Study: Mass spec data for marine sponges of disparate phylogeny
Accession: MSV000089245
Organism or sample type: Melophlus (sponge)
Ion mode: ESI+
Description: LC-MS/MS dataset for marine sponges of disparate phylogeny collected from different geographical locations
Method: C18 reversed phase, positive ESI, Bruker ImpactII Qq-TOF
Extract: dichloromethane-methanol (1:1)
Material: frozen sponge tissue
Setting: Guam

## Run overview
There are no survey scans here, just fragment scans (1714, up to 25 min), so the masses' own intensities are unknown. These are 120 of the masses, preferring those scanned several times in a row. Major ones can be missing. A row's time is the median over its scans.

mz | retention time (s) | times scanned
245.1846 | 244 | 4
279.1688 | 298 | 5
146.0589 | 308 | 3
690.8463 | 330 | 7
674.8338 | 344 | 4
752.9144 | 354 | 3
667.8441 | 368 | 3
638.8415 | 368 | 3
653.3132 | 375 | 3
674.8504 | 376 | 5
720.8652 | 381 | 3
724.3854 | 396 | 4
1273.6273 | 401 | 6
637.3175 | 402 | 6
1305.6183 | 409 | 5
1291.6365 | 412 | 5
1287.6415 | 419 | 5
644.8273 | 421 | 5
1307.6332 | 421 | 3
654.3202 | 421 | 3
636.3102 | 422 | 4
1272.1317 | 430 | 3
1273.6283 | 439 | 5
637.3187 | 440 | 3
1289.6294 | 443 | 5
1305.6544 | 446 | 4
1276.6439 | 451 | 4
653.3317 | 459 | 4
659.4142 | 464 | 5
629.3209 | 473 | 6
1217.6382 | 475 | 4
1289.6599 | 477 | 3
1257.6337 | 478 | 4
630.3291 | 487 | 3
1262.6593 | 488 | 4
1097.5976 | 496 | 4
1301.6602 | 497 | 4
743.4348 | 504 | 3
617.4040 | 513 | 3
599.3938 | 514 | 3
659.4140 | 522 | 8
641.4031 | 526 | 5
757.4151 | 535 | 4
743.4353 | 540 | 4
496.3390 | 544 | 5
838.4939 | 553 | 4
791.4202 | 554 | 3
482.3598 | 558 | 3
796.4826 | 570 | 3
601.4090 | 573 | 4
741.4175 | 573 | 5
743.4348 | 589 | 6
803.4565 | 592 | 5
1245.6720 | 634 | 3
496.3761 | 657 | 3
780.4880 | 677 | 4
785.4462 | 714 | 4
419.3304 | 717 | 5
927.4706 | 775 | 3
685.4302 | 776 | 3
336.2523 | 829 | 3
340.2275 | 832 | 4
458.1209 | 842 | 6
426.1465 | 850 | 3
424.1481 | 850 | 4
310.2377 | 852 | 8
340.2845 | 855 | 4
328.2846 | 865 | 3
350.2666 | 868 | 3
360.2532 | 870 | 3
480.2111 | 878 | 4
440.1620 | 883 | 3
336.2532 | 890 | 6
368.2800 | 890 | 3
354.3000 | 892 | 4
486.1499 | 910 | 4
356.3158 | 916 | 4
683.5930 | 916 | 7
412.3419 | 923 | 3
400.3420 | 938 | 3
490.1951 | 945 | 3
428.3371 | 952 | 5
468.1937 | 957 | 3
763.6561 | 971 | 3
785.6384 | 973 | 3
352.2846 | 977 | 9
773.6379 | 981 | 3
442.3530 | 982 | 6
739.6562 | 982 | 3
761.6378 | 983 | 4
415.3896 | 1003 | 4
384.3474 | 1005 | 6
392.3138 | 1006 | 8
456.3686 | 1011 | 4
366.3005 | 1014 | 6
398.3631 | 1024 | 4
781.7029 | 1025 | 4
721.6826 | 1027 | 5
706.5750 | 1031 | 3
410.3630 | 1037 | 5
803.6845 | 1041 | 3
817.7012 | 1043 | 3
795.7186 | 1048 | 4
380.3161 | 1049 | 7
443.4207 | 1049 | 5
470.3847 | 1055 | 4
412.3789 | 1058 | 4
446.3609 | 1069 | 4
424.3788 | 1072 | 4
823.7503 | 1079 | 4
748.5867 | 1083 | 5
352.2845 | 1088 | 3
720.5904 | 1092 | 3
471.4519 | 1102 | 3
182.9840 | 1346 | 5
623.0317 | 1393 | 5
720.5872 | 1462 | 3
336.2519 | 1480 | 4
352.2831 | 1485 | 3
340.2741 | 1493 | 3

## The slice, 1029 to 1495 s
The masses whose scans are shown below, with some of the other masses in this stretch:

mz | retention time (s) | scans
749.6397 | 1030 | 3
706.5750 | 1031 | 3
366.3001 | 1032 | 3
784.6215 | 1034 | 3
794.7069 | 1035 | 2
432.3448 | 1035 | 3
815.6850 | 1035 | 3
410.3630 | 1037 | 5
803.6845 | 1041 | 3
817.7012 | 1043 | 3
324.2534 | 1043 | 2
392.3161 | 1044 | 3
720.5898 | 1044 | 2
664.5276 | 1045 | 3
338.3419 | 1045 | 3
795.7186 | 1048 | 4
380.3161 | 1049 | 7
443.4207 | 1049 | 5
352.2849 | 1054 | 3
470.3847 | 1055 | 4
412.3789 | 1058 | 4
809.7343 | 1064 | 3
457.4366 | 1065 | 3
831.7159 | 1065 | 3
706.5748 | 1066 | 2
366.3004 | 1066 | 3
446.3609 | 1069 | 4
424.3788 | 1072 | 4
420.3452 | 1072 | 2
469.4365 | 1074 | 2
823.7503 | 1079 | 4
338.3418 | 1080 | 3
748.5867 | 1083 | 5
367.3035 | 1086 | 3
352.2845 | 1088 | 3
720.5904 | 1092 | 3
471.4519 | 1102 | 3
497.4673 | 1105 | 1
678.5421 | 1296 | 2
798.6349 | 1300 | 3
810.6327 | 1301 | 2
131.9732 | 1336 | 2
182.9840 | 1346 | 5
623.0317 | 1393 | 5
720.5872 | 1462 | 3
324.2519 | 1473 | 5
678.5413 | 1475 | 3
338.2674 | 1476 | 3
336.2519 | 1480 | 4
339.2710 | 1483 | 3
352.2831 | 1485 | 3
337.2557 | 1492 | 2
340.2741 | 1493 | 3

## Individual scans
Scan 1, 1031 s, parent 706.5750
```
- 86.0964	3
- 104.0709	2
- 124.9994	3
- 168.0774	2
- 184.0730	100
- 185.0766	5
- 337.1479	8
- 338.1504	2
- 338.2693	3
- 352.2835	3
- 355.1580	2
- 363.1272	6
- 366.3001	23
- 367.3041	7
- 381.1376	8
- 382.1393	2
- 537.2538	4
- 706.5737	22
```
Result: Level 3: PC O-31:0 | C39H80NO7P | [M+H]+.
Annotated peaks: 706.5737 C39H81NO7P+ (precursor); 366.3001 C22H40NO3+; 184.0730 C5H15NO4P+

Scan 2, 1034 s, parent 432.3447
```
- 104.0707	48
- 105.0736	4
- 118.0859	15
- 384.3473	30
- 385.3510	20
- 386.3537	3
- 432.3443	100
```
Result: C25H47NNaO3+; most likely C25H47NO3 as [M+Na]+. No structure assigned. Another ion of the same compound would help confirm this. (p = 0.87).
Annotated peaks: 432.3443 C25H47NNaO3+ (precursor); 384.3473 C23H46NO3+ (loss of C2HNa); 118.0859 C5H12NO2+; 104.0707 C4H10NO2+

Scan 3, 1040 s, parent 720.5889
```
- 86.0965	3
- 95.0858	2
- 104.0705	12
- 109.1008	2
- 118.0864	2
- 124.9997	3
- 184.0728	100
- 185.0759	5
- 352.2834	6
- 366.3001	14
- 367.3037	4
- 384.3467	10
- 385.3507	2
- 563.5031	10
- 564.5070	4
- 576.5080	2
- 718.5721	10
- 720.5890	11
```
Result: [M+H]+ of PC O-32:0, C40H82NO7P (rule-based lipid annotation).
Annotated peaks: 720.5890 C40H83NO7P+ (precursor); 384.3467 C23H46NO3+; 366.3001 C22H40NO3+; 352.2834 C21H38NO3+; 184.0728 C5H15NO4P+; 104.0705 C4H10NO2+

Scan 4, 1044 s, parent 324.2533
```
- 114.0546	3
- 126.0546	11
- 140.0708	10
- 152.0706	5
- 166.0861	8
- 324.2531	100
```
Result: C19H34NO3+; most likely C19H33NO3 as [M+H]+. No structure assigned. (p = 0.88).
Annotated peaks: 324.2531 C19H34NO3+ (precursor); 166.0861 C9H12NO2+; 152.0706 C8H10NO2+; 140.0708 C7H10NO2+; 126.0546 C6H8NO2+; 114.0546 C5H8NO2+
Possible structures for C19H33NO3 [M+H]+ (probability): melophlin B, CCCCCCCCC(C)CCC(O)=C1C(=O)C(C)N(C)C1=O, p=0.05; CC(C)CCCCCCCCCCC(O)=C1C(=O)CN(C)C1=O, p=0.05; Melophlin C, CCCCCCCC(C)CCCC(O)=C1C(=O)C(C)N(C)C1=O, p=0.04; none of these, p=0.86

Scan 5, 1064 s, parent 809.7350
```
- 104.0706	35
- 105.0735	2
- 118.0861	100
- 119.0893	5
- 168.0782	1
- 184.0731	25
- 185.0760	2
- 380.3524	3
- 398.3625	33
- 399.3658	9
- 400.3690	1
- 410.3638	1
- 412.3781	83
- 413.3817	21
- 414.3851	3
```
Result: Low-mass fragments fit 118.0861 C5H12NO2+, 104.0706 C4H10NO2+.

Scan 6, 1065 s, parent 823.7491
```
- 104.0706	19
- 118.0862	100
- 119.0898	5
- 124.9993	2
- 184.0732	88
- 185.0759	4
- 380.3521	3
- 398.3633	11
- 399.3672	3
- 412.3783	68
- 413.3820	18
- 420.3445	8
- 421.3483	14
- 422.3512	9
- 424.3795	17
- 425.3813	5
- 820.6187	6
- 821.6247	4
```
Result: Possibly a dimer of the ion at 412.3783. Low-mass fragments fit 118.0862 C5H12NO2+, 104.0706 C4H10NO2+.

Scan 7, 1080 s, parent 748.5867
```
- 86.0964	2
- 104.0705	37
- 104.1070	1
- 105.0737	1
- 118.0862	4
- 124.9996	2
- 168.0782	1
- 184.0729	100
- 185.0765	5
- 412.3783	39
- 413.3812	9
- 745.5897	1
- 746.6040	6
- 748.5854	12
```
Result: Lipid: PC 33:0 (C41H82NO8P, [M+H]+).
Annotated peaks: 748.5854 C41H83NO8P+ (precursor); 412.3783 C25H50NO3+; 184.0729 C5H15NO4P+; 118.0862 C5H12NO2+; 104.0705 C4H10NO2+

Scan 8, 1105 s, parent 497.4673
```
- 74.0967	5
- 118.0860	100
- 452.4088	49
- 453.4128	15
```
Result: Ion formula probably C30H61N2O3+. (p = 0.58).
Annotated peaks: 452.4088 C28H54NO3+ (loss of C2H7N); 118.0860 C5H12NO2+; 74.0967 C4H12N+

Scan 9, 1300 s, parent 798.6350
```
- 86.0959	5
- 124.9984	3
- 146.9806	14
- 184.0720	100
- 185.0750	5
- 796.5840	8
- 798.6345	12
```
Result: C46H89NO7P+; most likely C46H88NO7P as [M+H]+. No structure assigned. (p = 0.97). Class: Glycerophospholipids.
Annotated peaks: 798.6345 C46H89NO7P+ (precursor); 184.0720 C5H15NO4P+; 86.0959 C5H12N+

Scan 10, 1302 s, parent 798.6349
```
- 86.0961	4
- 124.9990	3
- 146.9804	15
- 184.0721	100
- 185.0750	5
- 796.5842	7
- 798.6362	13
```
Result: C46H89NO7P+; most likely C46H88NO7P as [M+H]+. No structure assigned. (p = 0.97). Class: Glycerophospholipids.
Annotated peaks: 798.6362 C46H89NO7P+ (precursor); 184.0721 C5H15NO4P+; 86.0961 C5H12N+

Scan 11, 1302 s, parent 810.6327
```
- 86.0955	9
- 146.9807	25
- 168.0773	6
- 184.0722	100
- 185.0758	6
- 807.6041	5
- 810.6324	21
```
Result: The ion is C47H89NO7P+. (p = 0.98).
Annotated peaks: 810.6324 C47H89NO7P+ (precursor); 184.0722 C5H15NO4P+; 168.0773 C5H15NO3P+; 86.0955 C5H12N+

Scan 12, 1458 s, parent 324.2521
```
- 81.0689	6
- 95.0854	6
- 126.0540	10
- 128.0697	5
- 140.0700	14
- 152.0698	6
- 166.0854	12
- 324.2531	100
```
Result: C19H34NO3+; most likely C19H33NO3 as [M+H]+. No structure assigned. (p = 0.86).
Annotated peaks: 324.2531 C19H34NO3+ (precursor); 166.0854 C9H12NO2+; 152.0698 C8H10NO2+; 140.0700 C7H10NO2+; 128.0697 C6H10NO2+; 126.0540 C6H8NO2+; 95.0854 C7H11+; 81.0689 C6H9+
Possible structures for C19H33NO3 [M+H]+ (probability): melophlin B, CCCCCCCCC(C)CCC(O)=C1C(=O)C(C)N(C)C1=O, p=0.05; CC(C)CCCCCCCCCCC(O)=C1C(=O)CN(C)C1=O, p=0.05; Melophlin C, CCCCCCCC(C)CCCC(O)=C1C(=O)C(C)N(C)C1=O, p=0.04; none of these, p=0.86

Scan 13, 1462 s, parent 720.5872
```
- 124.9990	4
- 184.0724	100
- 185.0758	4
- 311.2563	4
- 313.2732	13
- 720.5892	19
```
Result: ether phosphatidylcholine; PC O-32:0; C40H82NO7P; [M+H]+.
Annotated peaks: 720.5892 C40H83NO7P+ (precursor); 313.2732 C19H37O3+; 184.0724 C5H15NO4P+

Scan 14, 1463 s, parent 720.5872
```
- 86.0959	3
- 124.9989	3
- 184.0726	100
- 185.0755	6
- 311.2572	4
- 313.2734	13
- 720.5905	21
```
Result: Lipid: PC O-32:0 (C40H82NO7P, [M+H]+).
Annotated peaks: 720.5905 C40H83NO7P+ (precursor); 313.2734 C19H37O3+; 311.2572 C19H35O3+; 184.0726 C5H15NO4P+

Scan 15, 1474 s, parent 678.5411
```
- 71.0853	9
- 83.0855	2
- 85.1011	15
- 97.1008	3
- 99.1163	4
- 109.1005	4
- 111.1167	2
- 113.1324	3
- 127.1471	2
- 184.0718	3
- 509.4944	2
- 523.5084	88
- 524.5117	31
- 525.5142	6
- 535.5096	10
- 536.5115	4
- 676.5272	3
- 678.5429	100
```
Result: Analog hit: PC 30:0 | [M+H]+ | delta -27.9949 | -CO. Formula C37H76NO7P, [M+H]+. The scaffold is a hypothesis.
Annotated peaks: 678.5429 C37H77NO7P+ (precursor); 523.5084 C34H67O3+; 184.0718 C5H15NO4P+; 111.1167 C8H15+; 109.1005 C8H13+; 97.1008 C7H13+

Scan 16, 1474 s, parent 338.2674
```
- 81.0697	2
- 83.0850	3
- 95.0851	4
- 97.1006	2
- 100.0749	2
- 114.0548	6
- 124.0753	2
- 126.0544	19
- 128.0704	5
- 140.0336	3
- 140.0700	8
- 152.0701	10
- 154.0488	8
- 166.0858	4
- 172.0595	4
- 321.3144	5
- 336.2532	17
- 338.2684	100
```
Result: C20H35NO3, [M+H]+: CCCCCCCCCCCCCC(=O)c1c(O)c(C)n(C)c1O or an isomer (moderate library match). The spectrum does not place double bonds or branches.
Annotated peaks: 338.2684 C20H36NO3+ (precursor); 166.0858 C9H12NO2+; 154.0488 C7H8NO3+; 152.0701 C8H10NO2+; 140.0700 C7H10NO2+; 140.0336 C6H6NO3+; 128.0704 C6H10NO2+; 126.0544 C6H8NO2+; 124.0753 C7H10NO+; 114.0548 C5H8NO2+; 97.1006 C7H13+; 95.0851 C7H11+; 83.0850 C6H11+; 81.0697 C6H9+

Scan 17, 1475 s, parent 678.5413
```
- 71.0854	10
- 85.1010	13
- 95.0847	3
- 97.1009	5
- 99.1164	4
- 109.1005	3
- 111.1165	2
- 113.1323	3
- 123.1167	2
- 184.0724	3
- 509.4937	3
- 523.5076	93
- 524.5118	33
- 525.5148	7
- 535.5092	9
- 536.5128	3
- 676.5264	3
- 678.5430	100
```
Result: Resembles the [M+H]+ spectrum of PC 30:0 (m/z 706.5381); the precursor differs by -CO. Formula C37H76NO7P, [M+H]+. Treat the relationship as a lead only.
Annotated peaks: 678.5430 C37H77NO7P+ (precursor); 523.5076 C34H67O3+; 184.0724 C5H15NO4P+; 123.1167 C9H15+; 111.1165 C8H15+; 109.1005 C8H13+; 97.1009 C7H13+; 95.0847 C7H11+

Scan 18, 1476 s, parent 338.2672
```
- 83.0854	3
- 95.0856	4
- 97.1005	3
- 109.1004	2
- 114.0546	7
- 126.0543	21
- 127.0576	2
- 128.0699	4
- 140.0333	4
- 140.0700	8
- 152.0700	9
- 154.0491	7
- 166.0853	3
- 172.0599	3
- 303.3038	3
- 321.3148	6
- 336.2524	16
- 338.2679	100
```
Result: C20H35NO3, [M+H]+: CCCCCCCCCCCCCC(=O)c1c(O)c(C)n(C)c1O or an isomer (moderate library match). Chain isomers are possible.
Annotated peaks: 338.2679 C20H36NO3+ (precursor); 166.0853 C9H12NO2+; 154.0491 C7H8NO3+; 152.0700 C8H10NO2+; 140.0700 C7H10NO2+; 140.0333 C6H6NO3+; 128.0699 C6H10NO2+; 126.0543 C6H8NO2+; 114.0546 C5H8NO2+; 109.1004 C8H13+; 97.1005 C7H13+; 95.0856 C7H11+; 83.0854 C6H11+

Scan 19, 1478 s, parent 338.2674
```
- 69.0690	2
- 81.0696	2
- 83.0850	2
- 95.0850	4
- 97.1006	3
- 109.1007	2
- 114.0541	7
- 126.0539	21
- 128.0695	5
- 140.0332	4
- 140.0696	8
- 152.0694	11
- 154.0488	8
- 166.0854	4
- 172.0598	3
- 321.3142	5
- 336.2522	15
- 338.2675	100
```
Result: Level 3: C20H35NO3 | [M+H]+ | CCCCCCCCCCCCCC(=O)c1c(O)c(C)n(C)c1O or isomer Chain, branch and double-bond positions are not determined.
Annotated peaks: 338.2675 C20H36NO3+ (precursor); 166.0854 C9H12NO2+; 154.0488 C7H8NO3+; 152.0694 C8H10NO2+; 140.0696 C7H10NO2+; 140.0332 C6H6NO3+; 128.0695 C6H10NO2+; 126.0539 C6H8NO2+; 114.0541 C5H8NO2+; 109.1007 C8H13+; 97.1006 C7H13+; 95.0850 C7H11+; 83.0850 C6H11+; 81.0696 C6H9+; 69.0690 C5H9+

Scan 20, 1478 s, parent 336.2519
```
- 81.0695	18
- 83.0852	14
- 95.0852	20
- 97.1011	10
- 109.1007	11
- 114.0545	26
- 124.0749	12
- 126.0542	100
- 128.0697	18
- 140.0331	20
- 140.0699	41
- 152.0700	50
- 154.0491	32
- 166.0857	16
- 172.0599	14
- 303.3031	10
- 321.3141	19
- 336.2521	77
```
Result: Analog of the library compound (CCCCCCCCCCCCCCCC(=O)c1c(O)c(C)n(C)c1O); mass difference -30.0470, -C2H6. So [M+H]+ of C20H33NO3. The formula is firmer than the structure.
Annotated peaks: 336.2521 C20H34NO3+ (precursor); 166.0857 C9H12NO2+; 152.0700 C8H10NO2+; 140.0699 C7H10NO2+; 128.0697 C6H10NO2+; 126.0542 C6H8NO2+; 124.0749 C7H10NO+; 114.0545 C5H8NO2+; 109.1007 C8H13+; 97.1011 C7H13+; 95.0852 C7H11+; 83.0852 C6H11+; 81.0695 C6H9+

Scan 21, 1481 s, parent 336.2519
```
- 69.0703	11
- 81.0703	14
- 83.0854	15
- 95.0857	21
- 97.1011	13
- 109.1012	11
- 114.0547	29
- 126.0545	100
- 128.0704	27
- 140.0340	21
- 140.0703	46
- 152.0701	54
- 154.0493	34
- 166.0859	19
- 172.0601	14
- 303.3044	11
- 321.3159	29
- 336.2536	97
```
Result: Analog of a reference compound (CCCCCCCCCCCCCCCC(=O)c1c(O)c(C)n(C)c1O); mass difference -30.0470, -C2H6. Formula C20H33NO3, [M+H]+. The scaffold is a hypothesis.
Annotated peaks: 336.2536 C20H34NO3+ (precursor); 166.0859 C9H12NO2+; 152.0701 C8H10NO2+; 140.0703 C7H10NO2+; 128.0704 C6H10NO2+; 126.0545 C6H8NO2+; 114.0547 C5H8NO2+; 109.1012 C8H13+; 97.1011 C7H13+; 95.0857 C7H11+; 83.0854 C6H11+; 81.0703 C6H9+; 69.0703 C5H9+

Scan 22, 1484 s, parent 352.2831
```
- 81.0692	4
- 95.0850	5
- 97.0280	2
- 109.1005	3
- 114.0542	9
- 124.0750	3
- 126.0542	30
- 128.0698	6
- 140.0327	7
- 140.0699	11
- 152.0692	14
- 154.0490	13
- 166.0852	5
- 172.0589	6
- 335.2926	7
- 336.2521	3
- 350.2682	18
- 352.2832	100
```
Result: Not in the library, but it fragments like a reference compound (CCCCCCCCCCCCCCCC(=O)c1c(O)c(C)n(C)c1O) offset by -14.0157 = -CH2. Formula C21H37NO3, [M+H]+. The formula is firmer than the structure.
Annotated peaks: 352.2832 C21H38NO3+ (precursor); 166.0852 C9H12NO2+; 152.0692 C8H10NO2+; 140.0699 C7H10NO2+; 128.0698 C6H10NO2+; 126.0542 C6H8NO2+; 124.0750 C7H10NO+; 114.0542 C5H8NO2+; 109.1005 C8H13+; 97.0280 C5H5O2+; 95.0850 C7H11+; 81.0692 C6H9+

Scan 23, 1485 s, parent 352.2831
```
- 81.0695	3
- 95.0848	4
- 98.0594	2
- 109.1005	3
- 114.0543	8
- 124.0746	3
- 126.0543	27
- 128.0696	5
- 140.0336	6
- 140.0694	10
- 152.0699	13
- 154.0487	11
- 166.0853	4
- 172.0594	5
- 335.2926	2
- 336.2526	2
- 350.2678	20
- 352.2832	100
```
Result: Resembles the [M+H]+ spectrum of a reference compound (CCCCCCCCCCCCCCCC(=O)c1c(O)c(C)n(C)c1O, m/z 366.3003); the precursor differs by -CH2. Ion C21H38NO3+, neutral C21H37NO3. The link is tentative.
Annotated peaks: 352.2832 C21H38NO3+ (precursor); 166.0853 C9H12NO2+; 152.0699 C8H10NO2+; 140.0694 C7H10NO2+; 128.0696 C6H10NO2+; 126.0543 C6H8NO2+; 124.0746 C7H10NO+; 114.0543 C5H8NO2+; 109.1005 C8H13+; 98.0594 C5H8NO+; 95.0848 C7H11+; 81.0695 C6H9+

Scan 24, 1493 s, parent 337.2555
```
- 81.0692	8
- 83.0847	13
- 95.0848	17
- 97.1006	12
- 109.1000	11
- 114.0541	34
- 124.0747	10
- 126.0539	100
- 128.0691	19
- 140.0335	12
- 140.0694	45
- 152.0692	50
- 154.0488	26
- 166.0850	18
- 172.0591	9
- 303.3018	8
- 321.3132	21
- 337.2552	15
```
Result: Ion formula probably C20H34NO3+. What was isolated is the M+1 isotope of that ion. (p = 0.75)

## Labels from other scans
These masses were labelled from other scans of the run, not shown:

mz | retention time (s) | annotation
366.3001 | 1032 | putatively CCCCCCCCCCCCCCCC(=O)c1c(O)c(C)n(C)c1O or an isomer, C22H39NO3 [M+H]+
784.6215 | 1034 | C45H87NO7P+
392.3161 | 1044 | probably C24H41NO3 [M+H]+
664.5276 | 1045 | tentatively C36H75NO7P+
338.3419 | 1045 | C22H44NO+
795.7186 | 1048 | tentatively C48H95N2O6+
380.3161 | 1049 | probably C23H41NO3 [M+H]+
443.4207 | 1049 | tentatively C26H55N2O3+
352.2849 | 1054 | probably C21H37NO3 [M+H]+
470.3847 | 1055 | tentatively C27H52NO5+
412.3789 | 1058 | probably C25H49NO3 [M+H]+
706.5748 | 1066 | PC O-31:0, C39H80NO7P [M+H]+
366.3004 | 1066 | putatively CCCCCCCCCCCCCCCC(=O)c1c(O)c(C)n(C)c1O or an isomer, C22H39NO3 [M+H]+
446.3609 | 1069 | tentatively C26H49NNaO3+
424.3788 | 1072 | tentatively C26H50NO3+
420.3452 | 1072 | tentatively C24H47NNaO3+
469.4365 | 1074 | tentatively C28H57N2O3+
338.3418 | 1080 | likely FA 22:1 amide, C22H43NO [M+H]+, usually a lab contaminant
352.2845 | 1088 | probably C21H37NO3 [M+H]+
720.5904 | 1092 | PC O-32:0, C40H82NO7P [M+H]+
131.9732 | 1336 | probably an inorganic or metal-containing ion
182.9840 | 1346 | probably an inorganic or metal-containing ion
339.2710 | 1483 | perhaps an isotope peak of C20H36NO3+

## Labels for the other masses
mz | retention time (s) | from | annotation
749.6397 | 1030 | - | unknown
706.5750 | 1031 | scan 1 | PC O-31:0, C39H80NO7P [M+H]+
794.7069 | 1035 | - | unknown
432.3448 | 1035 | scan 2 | probably C25H47NO3 [M+Na]+
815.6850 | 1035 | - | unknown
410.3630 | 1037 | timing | probably [M+H]+ of the molecule that gives 432.3448 (C25H47NO3)
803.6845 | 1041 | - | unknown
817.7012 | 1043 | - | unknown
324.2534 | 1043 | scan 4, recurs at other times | probably C19H33NO3 [M+H]+ (perhaps background, or a peak's tail)
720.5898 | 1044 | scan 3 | PC O-32:0, C40H82NO7P [M+H]+
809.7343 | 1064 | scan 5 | unknown
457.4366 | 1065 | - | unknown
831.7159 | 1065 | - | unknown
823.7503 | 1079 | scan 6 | unknown
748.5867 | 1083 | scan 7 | PC 33:0, C41H82NO8P [M+H]+
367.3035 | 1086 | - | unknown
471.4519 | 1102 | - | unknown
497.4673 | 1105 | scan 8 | tentatively C30H61N2O3+
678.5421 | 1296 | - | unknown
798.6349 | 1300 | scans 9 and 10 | probably C46H88NO7P [M+H]+
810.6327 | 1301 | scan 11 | C47H89NO7P+
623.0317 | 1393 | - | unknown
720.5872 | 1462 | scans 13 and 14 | PC O-32:0, C40H82NO7P [M+H]+
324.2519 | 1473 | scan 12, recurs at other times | probably C19H33NO3 [M+H]+ (perhaps background, or a peak's tail)
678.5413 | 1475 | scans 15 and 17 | probably C37H76NO7P [M+H]+
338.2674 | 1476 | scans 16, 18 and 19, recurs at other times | tentatively CCCCCCCCCCCCCC(=O)c1c(O)c(C)n(C)c1O or an isomer, C20H35NO3 [M+H]+ (perhaps background, or a peak's tail)
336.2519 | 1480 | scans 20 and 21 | probably C20H33NO3 [M+H]+
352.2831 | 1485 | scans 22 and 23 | probably C21H37NO3 [M+H]+
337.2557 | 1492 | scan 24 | perhaps an isotope peak of C20H34NO3+
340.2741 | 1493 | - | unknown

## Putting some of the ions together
- At 1035 s, 2 masses probably come from one molecule, C25H47NO3: 432.3448 [M+Na]+ and 410.3630 [M+H]+.